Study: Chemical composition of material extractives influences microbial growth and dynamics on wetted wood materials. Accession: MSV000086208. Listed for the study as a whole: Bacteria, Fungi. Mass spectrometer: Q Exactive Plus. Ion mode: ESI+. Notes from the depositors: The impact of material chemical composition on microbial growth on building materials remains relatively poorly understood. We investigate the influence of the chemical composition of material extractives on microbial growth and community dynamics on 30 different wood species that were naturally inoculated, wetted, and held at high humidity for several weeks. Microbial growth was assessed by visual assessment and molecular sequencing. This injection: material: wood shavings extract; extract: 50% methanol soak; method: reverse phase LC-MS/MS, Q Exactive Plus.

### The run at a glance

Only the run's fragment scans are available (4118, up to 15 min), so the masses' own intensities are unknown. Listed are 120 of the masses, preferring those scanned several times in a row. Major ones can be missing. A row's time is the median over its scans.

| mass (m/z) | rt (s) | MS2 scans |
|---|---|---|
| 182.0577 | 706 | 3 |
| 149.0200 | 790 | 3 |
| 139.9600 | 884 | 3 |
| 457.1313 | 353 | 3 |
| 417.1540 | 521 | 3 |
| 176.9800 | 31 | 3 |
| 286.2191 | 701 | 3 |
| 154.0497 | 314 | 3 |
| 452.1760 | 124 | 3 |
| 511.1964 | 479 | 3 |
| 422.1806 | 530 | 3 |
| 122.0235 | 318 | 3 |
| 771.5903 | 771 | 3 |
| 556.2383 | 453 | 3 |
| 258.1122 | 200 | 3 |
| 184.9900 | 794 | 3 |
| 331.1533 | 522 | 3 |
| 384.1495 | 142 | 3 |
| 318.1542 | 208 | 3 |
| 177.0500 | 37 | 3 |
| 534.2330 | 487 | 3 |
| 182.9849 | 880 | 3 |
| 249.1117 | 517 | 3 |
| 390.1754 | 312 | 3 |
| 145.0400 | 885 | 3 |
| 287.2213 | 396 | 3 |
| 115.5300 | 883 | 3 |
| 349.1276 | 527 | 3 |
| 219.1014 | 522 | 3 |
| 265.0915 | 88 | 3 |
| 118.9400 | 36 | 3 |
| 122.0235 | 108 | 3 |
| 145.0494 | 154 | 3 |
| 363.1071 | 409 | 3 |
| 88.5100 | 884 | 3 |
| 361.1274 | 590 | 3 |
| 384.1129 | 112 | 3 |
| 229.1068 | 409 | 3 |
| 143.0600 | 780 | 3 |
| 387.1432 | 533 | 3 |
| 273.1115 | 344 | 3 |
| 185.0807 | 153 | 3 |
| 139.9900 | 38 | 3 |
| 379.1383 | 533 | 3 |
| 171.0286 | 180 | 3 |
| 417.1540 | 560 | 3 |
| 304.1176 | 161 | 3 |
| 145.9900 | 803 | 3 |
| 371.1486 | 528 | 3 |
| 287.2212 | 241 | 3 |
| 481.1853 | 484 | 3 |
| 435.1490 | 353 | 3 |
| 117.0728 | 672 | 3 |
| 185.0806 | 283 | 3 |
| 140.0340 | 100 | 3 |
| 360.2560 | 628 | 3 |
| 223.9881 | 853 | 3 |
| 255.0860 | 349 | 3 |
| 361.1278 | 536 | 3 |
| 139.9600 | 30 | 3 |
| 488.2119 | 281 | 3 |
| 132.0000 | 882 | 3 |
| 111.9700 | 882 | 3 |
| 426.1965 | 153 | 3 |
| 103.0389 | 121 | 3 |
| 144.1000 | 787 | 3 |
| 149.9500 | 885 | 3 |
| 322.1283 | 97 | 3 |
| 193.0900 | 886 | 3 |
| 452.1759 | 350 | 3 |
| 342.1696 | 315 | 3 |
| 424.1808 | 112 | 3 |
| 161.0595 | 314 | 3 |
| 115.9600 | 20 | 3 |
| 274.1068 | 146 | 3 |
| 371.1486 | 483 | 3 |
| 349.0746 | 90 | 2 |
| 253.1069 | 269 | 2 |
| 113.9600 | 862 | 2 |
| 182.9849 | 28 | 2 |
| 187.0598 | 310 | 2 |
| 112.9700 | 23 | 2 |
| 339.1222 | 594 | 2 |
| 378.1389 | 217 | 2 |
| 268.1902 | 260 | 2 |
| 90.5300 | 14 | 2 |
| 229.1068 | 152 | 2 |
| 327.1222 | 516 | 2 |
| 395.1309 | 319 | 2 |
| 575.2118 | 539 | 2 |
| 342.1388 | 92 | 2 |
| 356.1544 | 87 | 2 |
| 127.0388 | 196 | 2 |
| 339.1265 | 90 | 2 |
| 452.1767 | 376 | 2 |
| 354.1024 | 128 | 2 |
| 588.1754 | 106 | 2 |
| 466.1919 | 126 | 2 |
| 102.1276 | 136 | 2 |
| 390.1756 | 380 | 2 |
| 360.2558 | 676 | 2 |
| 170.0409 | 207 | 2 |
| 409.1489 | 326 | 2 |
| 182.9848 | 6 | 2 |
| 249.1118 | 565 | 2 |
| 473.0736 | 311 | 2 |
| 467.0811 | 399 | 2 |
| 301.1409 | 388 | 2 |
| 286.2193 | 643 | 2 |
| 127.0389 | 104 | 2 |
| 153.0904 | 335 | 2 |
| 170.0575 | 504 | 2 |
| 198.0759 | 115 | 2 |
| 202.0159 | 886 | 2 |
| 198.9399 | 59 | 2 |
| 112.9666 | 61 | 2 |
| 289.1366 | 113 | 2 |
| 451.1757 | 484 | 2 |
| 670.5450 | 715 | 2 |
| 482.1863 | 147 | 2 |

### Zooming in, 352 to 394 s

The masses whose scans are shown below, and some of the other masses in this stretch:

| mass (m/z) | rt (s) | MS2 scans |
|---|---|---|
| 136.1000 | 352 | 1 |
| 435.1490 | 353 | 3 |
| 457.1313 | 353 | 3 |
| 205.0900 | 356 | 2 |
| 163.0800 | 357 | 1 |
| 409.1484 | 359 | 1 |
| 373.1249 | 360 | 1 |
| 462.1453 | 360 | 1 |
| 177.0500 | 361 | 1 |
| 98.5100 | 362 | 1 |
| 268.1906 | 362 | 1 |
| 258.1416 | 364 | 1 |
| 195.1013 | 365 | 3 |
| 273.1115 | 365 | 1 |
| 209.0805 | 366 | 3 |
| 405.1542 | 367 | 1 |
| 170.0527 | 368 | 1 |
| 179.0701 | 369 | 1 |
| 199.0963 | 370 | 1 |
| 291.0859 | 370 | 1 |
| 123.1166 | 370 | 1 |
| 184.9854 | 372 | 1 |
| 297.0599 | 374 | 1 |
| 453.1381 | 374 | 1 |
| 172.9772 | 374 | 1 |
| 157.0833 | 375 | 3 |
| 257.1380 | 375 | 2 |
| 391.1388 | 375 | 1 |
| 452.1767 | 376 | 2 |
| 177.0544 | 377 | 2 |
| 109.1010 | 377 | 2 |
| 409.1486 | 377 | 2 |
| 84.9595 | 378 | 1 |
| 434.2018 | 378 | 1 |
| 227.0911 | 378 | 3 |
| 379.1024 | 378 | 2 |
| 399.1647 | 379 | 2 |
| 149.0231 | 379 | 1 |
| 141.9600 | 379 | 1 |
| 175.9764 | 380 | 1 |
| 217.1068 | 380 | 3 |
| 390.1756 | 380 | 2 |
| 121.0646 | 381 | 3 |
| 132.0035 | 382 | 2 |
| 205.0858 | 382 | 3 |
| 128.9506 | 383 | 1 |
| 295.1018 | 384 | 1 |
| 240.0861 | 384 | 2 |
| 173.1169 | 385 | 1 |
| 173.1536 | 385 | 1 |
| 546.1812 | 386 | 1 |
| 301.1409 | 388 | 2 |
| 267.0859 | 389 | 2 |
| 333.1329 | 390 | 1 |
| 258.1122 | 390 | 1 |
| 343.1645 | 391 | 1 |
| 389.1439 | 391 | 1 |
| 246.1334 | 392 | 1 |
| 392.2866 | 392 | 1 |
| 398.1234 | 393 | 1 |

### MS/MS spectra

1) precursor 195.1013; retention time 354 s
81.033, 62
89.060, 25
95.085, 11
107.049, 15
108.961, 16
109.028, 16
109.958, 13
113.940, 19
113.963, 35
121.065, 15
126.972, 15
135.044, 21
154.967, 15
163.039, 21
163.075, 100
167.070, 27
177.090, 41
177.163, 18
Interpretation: Ion C11H15O3+, likely [M+H]+ of C11H14O3; structure open. Estimated probability 0.90.
Assigned peaks: 81.033: C5H5O+ loss of C6H10O2; 95.085: C7H11+ loss of C4H4O3; 107.049: C7H7O+ loss of C4H8O2; 109.028: C6H5O2+ loss of C5H10O; 121.065: C8H9O+ loss of C3H6O2; 135.044: C8H7O2+ loss of C3H8O; 163.075: C10H11O2+ loss of CH4O; 167.070: C9H11O3+ loss of C2H4; 177.090: C11H13O2+ loss of H2O

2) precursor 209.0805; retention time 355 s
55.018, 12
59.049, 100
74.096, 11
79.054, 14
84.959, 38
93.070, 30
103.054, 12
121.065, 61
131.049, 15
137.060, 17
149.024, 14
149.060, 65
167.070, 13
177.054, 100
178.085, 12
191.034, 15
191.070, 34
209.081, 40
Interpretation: The ion is C11H13O4+. Estimated probability 1.00.
Assigned peaks: 55.018: C3H3O+ loss of C8H10O3; 59.049: C3H7O+ loss of C8H6O3; 79.054: C6H7+ loss of C5H6O4; 93.070: C7H9+ loss of C4H4O4; 103.054: C8H7+ loss of C3H6O4; 121.065: C8H9O+ loss of C3H4O3; 131.049: C9H7O+ loss of C2H6O3; 137.060: C8H9O2+ loss of C3H4O2; 149.024: C8H5O3+ loss of C3H8O; 149.060: C9H9O2+ loss of C2H4O2; 167.070: C9H11O3+ loss of C2H2O; 177.054: C10H9O3+ loss of CH4O; 191.070: C11H11O3+ loss of H2O; 209.081: C11H13O4+ (precursor)

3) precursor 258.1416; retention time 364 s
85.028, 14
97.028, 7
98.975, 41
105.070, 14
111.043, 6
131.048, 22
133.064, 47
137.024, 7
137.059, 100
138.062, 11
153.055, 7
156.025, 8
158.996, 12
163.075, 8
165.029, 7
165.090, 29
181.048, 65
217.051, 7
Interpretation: Not annotated.

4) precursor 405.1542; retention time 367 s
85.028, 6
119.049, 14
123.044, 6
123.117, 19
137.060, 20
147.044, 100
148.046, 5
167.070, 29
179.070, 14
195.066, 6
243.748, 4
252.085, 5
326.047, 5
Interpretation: Best ion formula, uncertain: C21H25O8+. Estimated probability 0.67.
Assigned peaks: 85.028: C4H5O2+; 119.049: C8H7O+; 123.044: C7H7O2+; 123.117: C9H15+; 137.060: C8H9O2+; 147.044: C9H7O2+; 167.070: C9H11O3+; 179.070: C10H11O3+; 195.066: C10H11O4+

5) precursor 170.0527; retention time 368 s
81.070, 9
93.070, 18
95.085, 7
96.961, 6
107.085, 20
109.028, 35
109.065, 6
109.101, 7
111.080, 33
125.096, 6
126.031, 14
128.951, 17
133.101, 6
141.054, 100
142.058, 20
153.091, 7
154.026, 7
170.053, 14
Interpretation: Ion C8H9O4+, likely [M+H]+ of C8H8O4; structure open. What was isolated is the M+1 isotope of that ion. Estimated probability 0.93.

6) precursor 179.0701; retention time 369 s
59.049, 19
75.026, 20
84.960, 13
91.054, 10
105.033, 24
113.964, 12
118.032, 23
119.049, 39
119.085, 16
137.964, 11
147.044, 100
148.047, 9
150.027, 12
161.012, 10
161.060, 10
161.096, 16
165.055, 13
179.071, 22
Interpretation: Ion C10H11O3+, likely [M+H]+ of C10H10O3; structure open. Estimated probability 0.84.
Assigned peaks: 59.049: C3H7O+ loss of C7H4O2; 91.054: C7H7+ loss of C3H4O3; 105.033: C7H5O+ loss of C3H6O2; 119.049: C8H7O+ loss of C2H4O2; 147.044: C9H7O2+ loss of CH4O; 161.060: C10H9O2+ loss of H2O; 165.055: C9H9O3+ loss of CH2; 179.071: C10H11O3+ (precursor)

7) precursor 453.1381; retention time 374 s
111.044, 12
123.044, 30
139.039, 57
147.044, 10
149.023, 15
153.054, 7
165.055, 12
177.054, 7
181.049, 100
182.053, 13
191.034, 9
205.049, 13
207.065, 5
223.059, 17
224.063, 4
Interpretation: Tentatively Catechin 7-O-glucopyranoside, OCC1OC(Oc2cc(O)c3c(c2)OC(c2ccc(O)c(O)c2)C(O)C3)C(O)C(O)C1O or a related isomer (C21H24O11, [M+H]+). Estimated probability 0.51. Likely class: Flavonoids.
Assigned peaks: 111.044: C6H7O2+; 123.044: C7H7O2+; 139.039: C7H7O3+; 147.044: C9H7O2+; 149.023: C8H5O3+; 153.054: C8H9O3+; 165.055: C9H9O3+; 177.054: C10H9O3+; 181.049: C9H9O4+; 191.034: C10H7O4+; 205.049: C11H9O4+; 207.065: C11H11O4+; 223.059: C11H11O5+
Chance of each structure for C21H24O11 [M+H]+: Catechin 7-O-glucopyranoside, OCC1OC(Oc2cc(O)c3c(c2)OC(c2ccc(O)c(O)c2)C(O)C3)C(O)C(O)C1O (26%); Catechin-5-O-glucoside, OCC1OC(Oc2cc(O)cc3c2CC(O)C(c2ccc(O)c(O)c2)O3)C(O)C(O)C1O (5%); epicatechin 8-C-beta-D-glucopyranoside, OCC1OC(c2c(O)cc(O)c3c2OC(c2ccc(O)c(O)c2)C(O)C3)C(O)C(O)C1O (5%); OCC1OC(C2c3c(O)cc(O)cc3OC(c3ccc(O)c(O)c3)C2O)C(O)C(O)C1O (3%); none of these (61%)

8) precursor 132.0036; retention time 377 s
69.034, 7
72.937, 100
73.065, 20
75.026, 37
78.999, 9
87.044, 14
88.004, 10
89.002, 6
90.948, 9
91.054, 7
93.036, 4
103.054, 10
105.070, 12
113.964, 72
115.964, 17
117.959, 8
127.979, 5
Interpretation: No annotation.

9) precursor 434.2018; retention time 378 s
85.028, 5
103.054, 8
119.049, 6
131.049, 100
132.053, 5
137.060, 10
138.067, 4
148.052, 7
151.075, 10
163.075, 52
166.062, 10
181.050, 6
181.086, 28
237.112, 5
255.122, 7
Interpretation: Tentatively COc1cc(C=CCO)ccc1OC(CO)COC1OC(CO)C(O)C(O)C1O or a related isomer (C19H28O10, [M+NH4]+). Estimated probability 0.52.
Assigned peaks: 85.028: C4H5O2+; 103.054: C8H7+; 119.049: C8H7O+; 131.049: C9H7O+; 137.060: C8H9O2+; 151.075: C9H11O2+; 163.075: C10H11O2+; 166.062: C9H10O3+•; 181.050: C9H9O4+; 181.086: C10H13O3+; 237.112: C13H17O4+ loss of C6H15NO6; 255.122: C13H19O5+ loss of C6H13NO5
Chance of each structure for C19H28O10 [M+NH4]+: COc1cc(C=CCO)ccc1OC(CO)COC1OC(CO)C(O)C(O)C1O (28%); COc1cc(C=CCOC(CO)COC2OC(CO)C(O)C(O)C2O)ccc1O (13%); none of these (59%)

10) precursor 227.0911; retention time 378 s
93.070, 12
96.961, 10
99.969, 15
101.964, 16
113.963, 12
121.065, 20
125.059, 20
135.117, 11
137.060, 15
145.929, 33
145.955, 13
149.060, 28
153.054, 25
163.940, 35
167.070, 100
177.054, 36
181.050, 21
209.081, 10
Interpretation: Ion C11H15O5+, likely [M+H]+ of C11H14O5; structure open. Estimated probability 0.88.
Assigned peaks: 93.070: C7H9+ loss of C4H6O5; 121.065: C8H9O+ loss of C3H6O4; 125.059: C7H9O2+ loss of C4H6O3; 137.060: C8H9O2+ loss of C3H6O3; 149.060: C9H9O2+ loss of C2H6O3; 153.054: C8H9O3+ loss of C3H6O2; 167.070: C9H11O3+ loss of C2H4O2; 177.054: C10H9O3+; 181.050: C9H9O4+ loss of C2H6O; 209.081: C11H13O4+ loss of H2O

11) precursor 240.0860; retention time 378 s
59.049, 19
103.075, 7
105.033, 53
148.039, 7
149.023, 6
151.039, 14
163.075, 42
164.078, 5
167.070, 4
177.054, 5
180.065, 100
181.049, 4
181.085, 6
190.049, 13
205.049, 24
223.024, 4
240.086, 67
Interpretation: Best ion formula, uncertain: C11H14NO5+. Estimated probability 0.67.
Assigned peaks: 59.049: C3H7O+ loss of C8H7NO4; 103.075: C5H11O2+ loss of C6H3NO3; 105.033: C7H5O+ loss of C4H9NO4; 148.039: C8H6NO2+ loss of C3H8O3; 149.023: C8H5O3+ loss of C3H9NO2; 151.039: C8H7O3+ loss of C3H7NO2; 163.075: C10H11O2+ loss of CH3NO3; 167.070: C9H11O3+ loss of C2H3NO2; 177.054: C10H9O3+ loss of CH5NO2; 180.065: C9H10NO3+ loss of C2H4O2; 181.049: C9H9O4+ loss of C2H5NO; 181.085: C10H13O3+ loss of CHNO2; 190.049: C10H8NO3+; 205.049: C11H9O4+ loss of H2O + NH3; 240.086: C11H14NO5+ (precursor)

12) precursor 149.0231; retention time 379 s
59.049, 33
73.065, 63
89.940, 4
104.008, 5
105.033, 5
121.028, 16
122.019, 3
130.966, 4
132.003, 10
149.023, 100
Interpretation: Best ion formula, uncertain: C8H5O3+. A better scan would help confirm this.

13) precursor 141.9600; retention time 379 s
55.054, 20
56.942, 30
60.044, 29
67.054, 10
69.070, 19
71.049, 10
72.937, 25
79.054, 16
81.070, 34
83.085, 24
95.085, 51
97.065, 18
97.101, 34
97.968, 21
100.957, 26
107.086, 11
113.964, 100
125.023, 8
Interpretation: No confident match or formula.

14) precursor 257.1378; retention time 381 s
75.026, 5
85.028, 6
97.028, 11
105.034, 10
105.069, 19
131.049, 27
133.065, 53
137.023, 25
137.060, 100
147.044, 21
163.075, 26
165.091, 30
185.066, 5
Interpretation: [M+H]+ of C13H20O5; best candidate, uncertain: 2-[4-(3-Hydroxypropyl)-2-methoxyphenoxy]-1,3-propanediol, COc1cc(CCCO)ccc1OC(CO)CO. Estimated probability 0.61.
Assigned peaks: 85.028: C4H5O2+ loss of C9H16O3; 97.028: C5H5O2+ loss of C8H16O3; 105.034: C7H5O+; 105.069: C8H9+ loss of C5H12O5; 131.049: C9H7O+; 133.065: C9H9O+; 137.023: C7H5O3+; 137.060: C8H9O2+ loss of C5H12O3; 163.075: C10H11O2+; 165.091: C10H13O2+ loss of C3H8O3
Chance of each structure for C13H20O5 [M+H]+: 2-[4-(3-Hydroxypropyl)-2-methoxyphenoxy]-1,3-propanediol, COc1cc(CCCO)ccc1OC(CO)CO (61%); none of these (39%)

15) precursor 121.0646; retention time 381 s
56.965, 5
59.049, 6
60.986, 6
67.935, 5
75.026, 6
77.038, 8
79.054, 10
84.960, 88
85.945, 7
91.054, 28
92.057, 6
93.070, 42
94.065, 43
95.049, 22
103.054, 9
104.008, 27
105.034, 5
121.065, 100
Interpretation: The ion is C8H9O+. A better scan would help confirm this.

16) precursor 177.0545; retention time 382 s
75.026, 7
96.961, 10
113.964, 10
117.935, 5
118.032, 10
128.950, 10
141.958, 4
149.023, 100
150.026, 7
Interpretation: Best ion formula, uncertain: C10H9O3+. Possibly formed in the source. Estimated probability 0.78.
Assigned peaks: 149.023: C8H5O3+ loss of C2H4

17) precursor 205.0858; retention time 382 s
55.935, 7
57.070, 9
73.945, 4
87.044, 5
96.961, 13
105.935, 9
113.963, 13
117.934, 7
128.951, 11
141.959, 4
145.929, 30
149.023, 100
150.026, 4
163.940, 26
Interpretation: Best ion formula, uncertain: C12H13O3+. Estimated probability 0.67. Likely class: Benzene and substituted derivatives. Possibly formed in the source.
Assigned peaks: 57.070: C4H9+ loss of C8H4O3; 87.044: C4H7O2+ loss of C8H6O; 149.023: C8H5O3+ loss of C4H8

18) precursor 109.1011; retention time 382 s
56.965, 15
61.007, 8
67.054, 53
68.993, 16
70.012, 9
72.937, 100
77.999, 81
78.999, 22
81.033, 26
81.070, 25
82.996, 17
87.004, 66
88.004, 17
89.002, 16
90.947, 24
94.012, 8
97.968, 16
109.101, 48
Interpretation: Best ion formula, uncertain: C8H13+. Possibly formed in the source. Some main peaks are unassigned, so the spectrum may be mixed.

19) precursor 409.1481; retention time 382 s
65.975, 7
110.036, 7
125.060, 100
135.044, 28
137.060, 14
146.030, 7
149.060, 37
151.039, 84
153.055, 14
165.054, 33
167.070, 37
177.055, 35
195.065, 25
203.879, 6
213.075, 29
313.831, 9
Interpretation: Ion C20H25O9+, likely [M+H]+ of C20H24O9; structure open. Estimated probability 0.87.
Assigned peaks: 125.060: C7H9O2+; 135.044: C8H7O2+; 137.060: C8H9O2+; 149.060: C9H9O2+; 151.039: C8H7O3+; 153.055: C8H9O3+; 165.054: C9H9O3+; 167.070: C9H11O3+; 177.055: C10H9O3+; 195.065: C10H11O4+; 213.075: C10H13O5+ loss of C10H12O4
Chance of each structure for C20H24O9 [M+H]+: COc1cc(C(=O)C(CO)Oc2ccc(C(O)C(O)CO)cc2OC)ccc1O (in silico) (8%); COc1cc(C(O)C(CO)Oc2c(OC)cc(C(=O)CO)cc2OC)ccc1O (3%); none of these (89%)

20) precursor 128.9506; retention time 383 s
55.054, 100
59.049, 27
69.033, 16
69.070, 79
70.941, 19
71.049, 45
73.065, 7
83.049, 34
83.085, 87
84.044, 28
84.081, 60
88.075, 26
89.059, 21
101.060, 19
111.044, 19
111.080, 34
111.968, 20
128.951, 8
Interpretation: Unknown.

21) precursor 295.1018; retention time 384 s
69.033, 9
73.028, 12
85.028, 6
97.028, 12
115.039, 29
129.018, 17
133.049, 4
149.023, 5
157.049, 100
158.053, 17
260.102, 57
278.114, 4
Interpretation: Best ion formula, uncertain: C11H19O9+. Estimated probability 0.53.
Assigned peaks: 69.033: C4H5O+; 73.028: C3H5O2+; 85.028: C4H5O2+; 97.028: C5H5O2+ loss of C6H14O7; 115.039: C5H7O3+ loss of C6H12O6; 129.018: C5H5O4+ loss of C6H14O5; 133.049: C5H9O4+ loss of C6H10O5; 149.023: C8H5O3+; 157.049: C7H9O4+ loss of C4H10O5

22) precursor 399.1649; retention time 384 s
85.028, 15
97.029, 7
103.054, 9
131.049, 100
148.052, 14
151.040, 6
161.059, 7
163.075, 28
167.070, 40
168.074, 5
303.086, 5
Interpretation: The ion is C19H27O9+. Estimated probability 0.94.
Assigned peaks: 85.028: C4H5O2+; 97.029: C5H5O2+; 103.054: C8H7+; 131.049: C9H7O+; 148.052: C9H8O2+•; 151.040: C8H7O3+; 161.059: C10H9O2+; 163.075: C10H11O2+; 167.070: C9H11O3+; 303.086: C16H15O6+

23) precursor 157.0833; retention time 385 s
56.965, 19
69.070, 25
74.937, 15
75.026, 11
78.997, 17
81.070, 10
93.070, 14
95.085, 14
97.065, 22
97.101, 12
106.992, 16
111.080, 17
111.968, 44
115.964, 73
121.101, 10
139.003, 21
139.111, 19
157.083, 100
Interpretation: Best ion formula, uncertain: C6H14NaO3+. This ion alone may not settle the call. Some main peaks are unassigned, so the spectrum may be mixed.

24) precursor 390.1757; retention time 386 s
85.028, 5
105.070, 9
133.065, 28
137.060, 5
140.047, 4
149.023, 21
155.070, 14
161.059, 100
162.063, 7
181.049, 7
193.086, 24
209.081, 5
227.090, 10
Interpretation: Ion C17H28NO9+, likely [M+NH4]+ of C17H24O9; structure open. Estimated probability 0.95.
Assigned peaks: 85.028: C4H5O2+; 105.070: C8H9+; 133.065: C9H9O+; 137.060: C8H9O2+; 149.023: C8H5O3+; 155.070: C8H11O3+; 161.059: C10H9O2+; 181.049: C9H9O4+; 193.086: C11H13O3+ loss of C6H15NO6; 209.081: C11H13O4+ loss of C6H15NO5; 227.090: C11H15O5+ loss of C6H13NO4
Chance of each structure for C17H24O9 [M+NH4]+: Syringin, COc1cc(C=CCO)cc(OC)c1OC1OC(CO)C(O)C(O)C1O (14%); none of these (86%)

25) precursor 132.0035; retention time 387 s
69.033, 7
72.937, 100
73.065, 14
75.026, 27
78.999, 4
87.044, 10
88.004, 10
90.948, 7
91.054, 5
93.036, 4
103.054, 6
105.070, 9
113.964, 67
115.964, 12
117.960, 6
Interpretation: No annotation.

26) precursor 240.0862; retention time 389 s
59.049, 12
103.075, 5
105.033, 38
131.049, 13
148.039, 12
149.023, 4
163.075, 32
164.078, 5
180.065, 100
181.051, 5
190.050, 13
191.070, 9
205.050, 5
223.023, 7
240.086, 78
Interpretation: Best ion formula, uncertain: C11H14NO5+. Estimated probability 0.67.
Assigned peaks: 59.049: C3H7O+ loss of C8H7NO4; 103.075: C5H11O2+ loss of C6H3NO3; 105.033: C7H5O+ loss of C4H9NO4; 131.049: C9H7O+ loss of C2H7NO4; 148.039: C8H6NO2+ loss of C3H8O3; 149.023: C8H5O3+ loss of C3H9NO2; 163.075: C10H11O2+ loss of CH3NO3; 180.065: C9H10NO3+ loss of C2H4O2; 190.050: C10H8NO3+; 205.050: C11H9O4+ loss of H2O + NH3; 240.086: C11H14NO5+ (precursor)

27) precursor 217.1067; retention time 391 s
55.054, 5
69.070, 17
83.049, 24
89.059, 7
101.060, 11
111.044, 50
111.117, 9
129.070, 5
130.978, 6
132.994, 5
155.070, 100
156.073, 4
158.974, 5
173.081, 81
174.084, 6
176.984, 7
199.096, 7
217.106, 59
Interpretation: The ion is C10H17O5+. Estimated probability 0.99.
Assigned peaks: 55.054: C4H7+ loss of C6H10O5; 69.070: C5H9+ loss of C5H8O5; 83.049: C5H7O+ loss of C5H10O4; 89.059: C4H9O2+ loss of C6H8O3; 101.060: C5H9O2+ loss of C5H8O3; 111.044: C6H7O2+ loss of C4H10O3; 111.117: C8H15+ loss of C2H2O5; 155.070: C8H11O3+ loss of C2H6O2; 173.081: C8H13O4+ loss of C2H4O; 199.096: C10H15O4+ loss of H2O; 217.106: C10H17O5+ (precursor)

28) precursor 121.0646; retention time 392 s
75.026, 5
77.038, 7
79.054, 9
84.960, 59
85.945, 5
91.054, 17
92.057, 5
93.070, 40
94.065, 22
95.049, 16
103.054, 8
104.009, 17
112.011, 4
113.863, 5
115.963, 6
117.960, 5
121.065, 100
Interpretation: The ion is C8H9O+. A better scan would help confirm this.

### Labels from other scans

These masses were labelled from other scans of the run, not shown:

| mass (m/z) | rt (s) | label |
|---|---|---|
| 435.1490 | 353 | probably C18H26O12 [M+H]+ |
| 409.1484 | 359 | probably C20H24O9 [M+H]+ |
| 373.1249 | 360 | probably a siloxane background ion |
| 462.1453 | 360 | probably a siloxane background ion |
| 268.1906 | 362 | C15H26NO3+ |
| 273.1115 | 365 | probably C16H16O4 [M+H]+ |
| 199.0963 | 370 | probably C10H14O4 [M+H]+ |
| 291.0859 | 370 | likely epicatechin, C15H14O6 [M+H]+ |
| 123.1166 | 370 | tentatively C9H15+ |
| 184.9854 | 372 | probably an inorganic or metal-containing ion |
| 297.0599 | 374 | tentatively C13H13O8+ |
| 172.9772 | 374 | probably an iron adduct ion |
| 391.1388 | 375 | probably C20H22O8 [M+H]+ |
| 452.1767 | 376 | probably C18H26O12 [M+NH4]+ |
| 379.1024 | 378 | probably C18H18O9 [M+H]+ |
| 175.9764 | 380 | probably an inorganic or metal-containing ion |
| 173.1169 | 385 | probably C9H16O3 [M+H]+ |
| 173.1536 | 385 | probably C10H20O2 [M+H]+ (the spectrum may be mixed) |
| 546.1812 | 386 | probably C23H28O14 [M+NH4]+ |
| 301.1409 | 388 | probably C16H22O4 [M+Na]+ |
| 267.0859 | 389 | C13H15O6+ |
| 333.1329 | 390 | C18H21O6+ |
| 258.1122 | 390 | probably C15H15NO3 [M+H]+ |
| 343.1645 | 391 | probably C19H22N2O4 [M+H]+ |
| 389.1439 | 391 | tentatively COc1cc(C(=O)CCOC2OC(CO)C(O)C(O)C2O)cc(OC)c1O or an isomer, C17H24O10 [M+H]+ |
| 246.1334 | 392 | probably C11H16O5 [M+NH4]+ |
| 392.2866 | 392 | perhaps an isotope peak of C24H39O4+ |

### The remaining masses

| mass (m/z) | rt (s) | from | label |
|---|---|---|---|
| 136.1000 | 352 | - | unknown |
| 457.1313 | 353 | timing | probably [M+Na]+ of the molecule that gives 435.1490 (C18H26O12) |
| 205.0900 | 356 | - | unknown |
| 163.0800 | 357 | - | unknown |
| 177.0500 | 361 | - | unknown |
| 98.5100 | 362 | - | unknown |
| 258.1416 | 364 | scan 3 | unknown |
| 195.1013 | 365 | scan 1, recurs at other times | probably C11H14O3 [M+H]+ (perhaps background, or a peak's tail) |
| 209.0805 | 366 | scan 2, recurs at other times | C11H13O4+ (perhaps background, or a peak's tail) |
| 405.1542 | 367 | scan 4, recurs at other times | tentatively C21H25O8+ (perhaps background, or a peak's tail) |
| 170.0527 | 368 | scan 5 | perhaps an isotope peak of C8H9O4+ |
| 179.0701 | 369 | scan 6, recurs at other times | probably C10H10O3 [M+H]+ (perhaps background, or a peak's tail) |
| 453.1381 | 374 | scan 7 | tentatively Catechin 7-O-glucopyranoside or an isomer, C21H24O11 [M+H]+ |
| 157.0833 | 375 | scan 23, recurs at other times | tentatively C6H14NaO3+ (the spectrum may be mixed) (perhaps background, or a peak's tail) |
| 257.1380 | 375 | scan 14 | tentatively 2-[4-(3-Hydroxypropyl)-2-methoxyphenoxy]-1,3-propanediol, C13H20O5 [M+H]+ |
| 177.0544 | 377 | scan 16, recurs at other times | tentatively C10H9O3+ (perhaps background, or a peak's tail) |
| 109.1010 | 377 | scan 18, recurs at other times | tentatively C8H13+ (the spectrum may be mixed) (perhaps background, or a peak's tail) |
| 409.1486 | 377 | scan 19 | probably C20H24O9 [M+H]+ |
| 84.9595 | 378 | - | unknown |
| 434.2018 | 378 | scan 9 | tentatively COc1cc(C=CCO)ccc1OC(CO)COC1OC(CO)C(O)C(O)C1O or an isomer, C19H28O10 [M+NH4]+ |
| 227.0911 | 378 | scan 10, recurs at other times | probably C11H14O5 [M+H]+ (perhaps background, or a peak's tail) |
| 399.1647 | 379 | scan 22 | C19H27O9+ |
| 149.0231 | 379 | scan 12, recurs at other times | tentatively C8H5O3+ (perhaps background, or a peak's tail) |
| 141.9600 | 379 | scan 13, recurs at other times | unknown (perhaps background, or a peak's tail) |
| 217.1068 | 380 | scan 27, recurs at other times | C10H17O5+ (perhaps background, or a peak's tail) |
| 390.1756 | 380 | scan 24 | probably C17H24O9 [M+NH4]+ |
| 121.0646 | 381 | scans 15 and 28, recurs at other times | probably C8H9O+ (perhaps background, or a peak's tail) |
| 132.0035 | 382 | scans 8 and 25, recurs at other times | unknown (perhaps background, or a peak's tail) |
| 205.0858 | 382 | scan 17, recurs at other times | tentatively C12H13O3+ (perhaps background, or a peak's tail) |
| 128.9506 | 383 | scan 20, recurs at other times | unknown (perhaps background, or a peak's tail) |
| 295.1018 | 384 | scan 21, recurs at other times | tentatively C11H19O9+ (perhaps background, or a peak's tail) |
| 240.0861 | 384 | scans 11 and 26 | tentatively C11H14NO5+ |
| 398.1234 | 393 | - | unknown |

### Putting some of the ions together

- At 353 s, 2 masses probably come from one molecule, C18H26O12: 435.1490 [M+H]+ and 457.1313 [M+Na]+.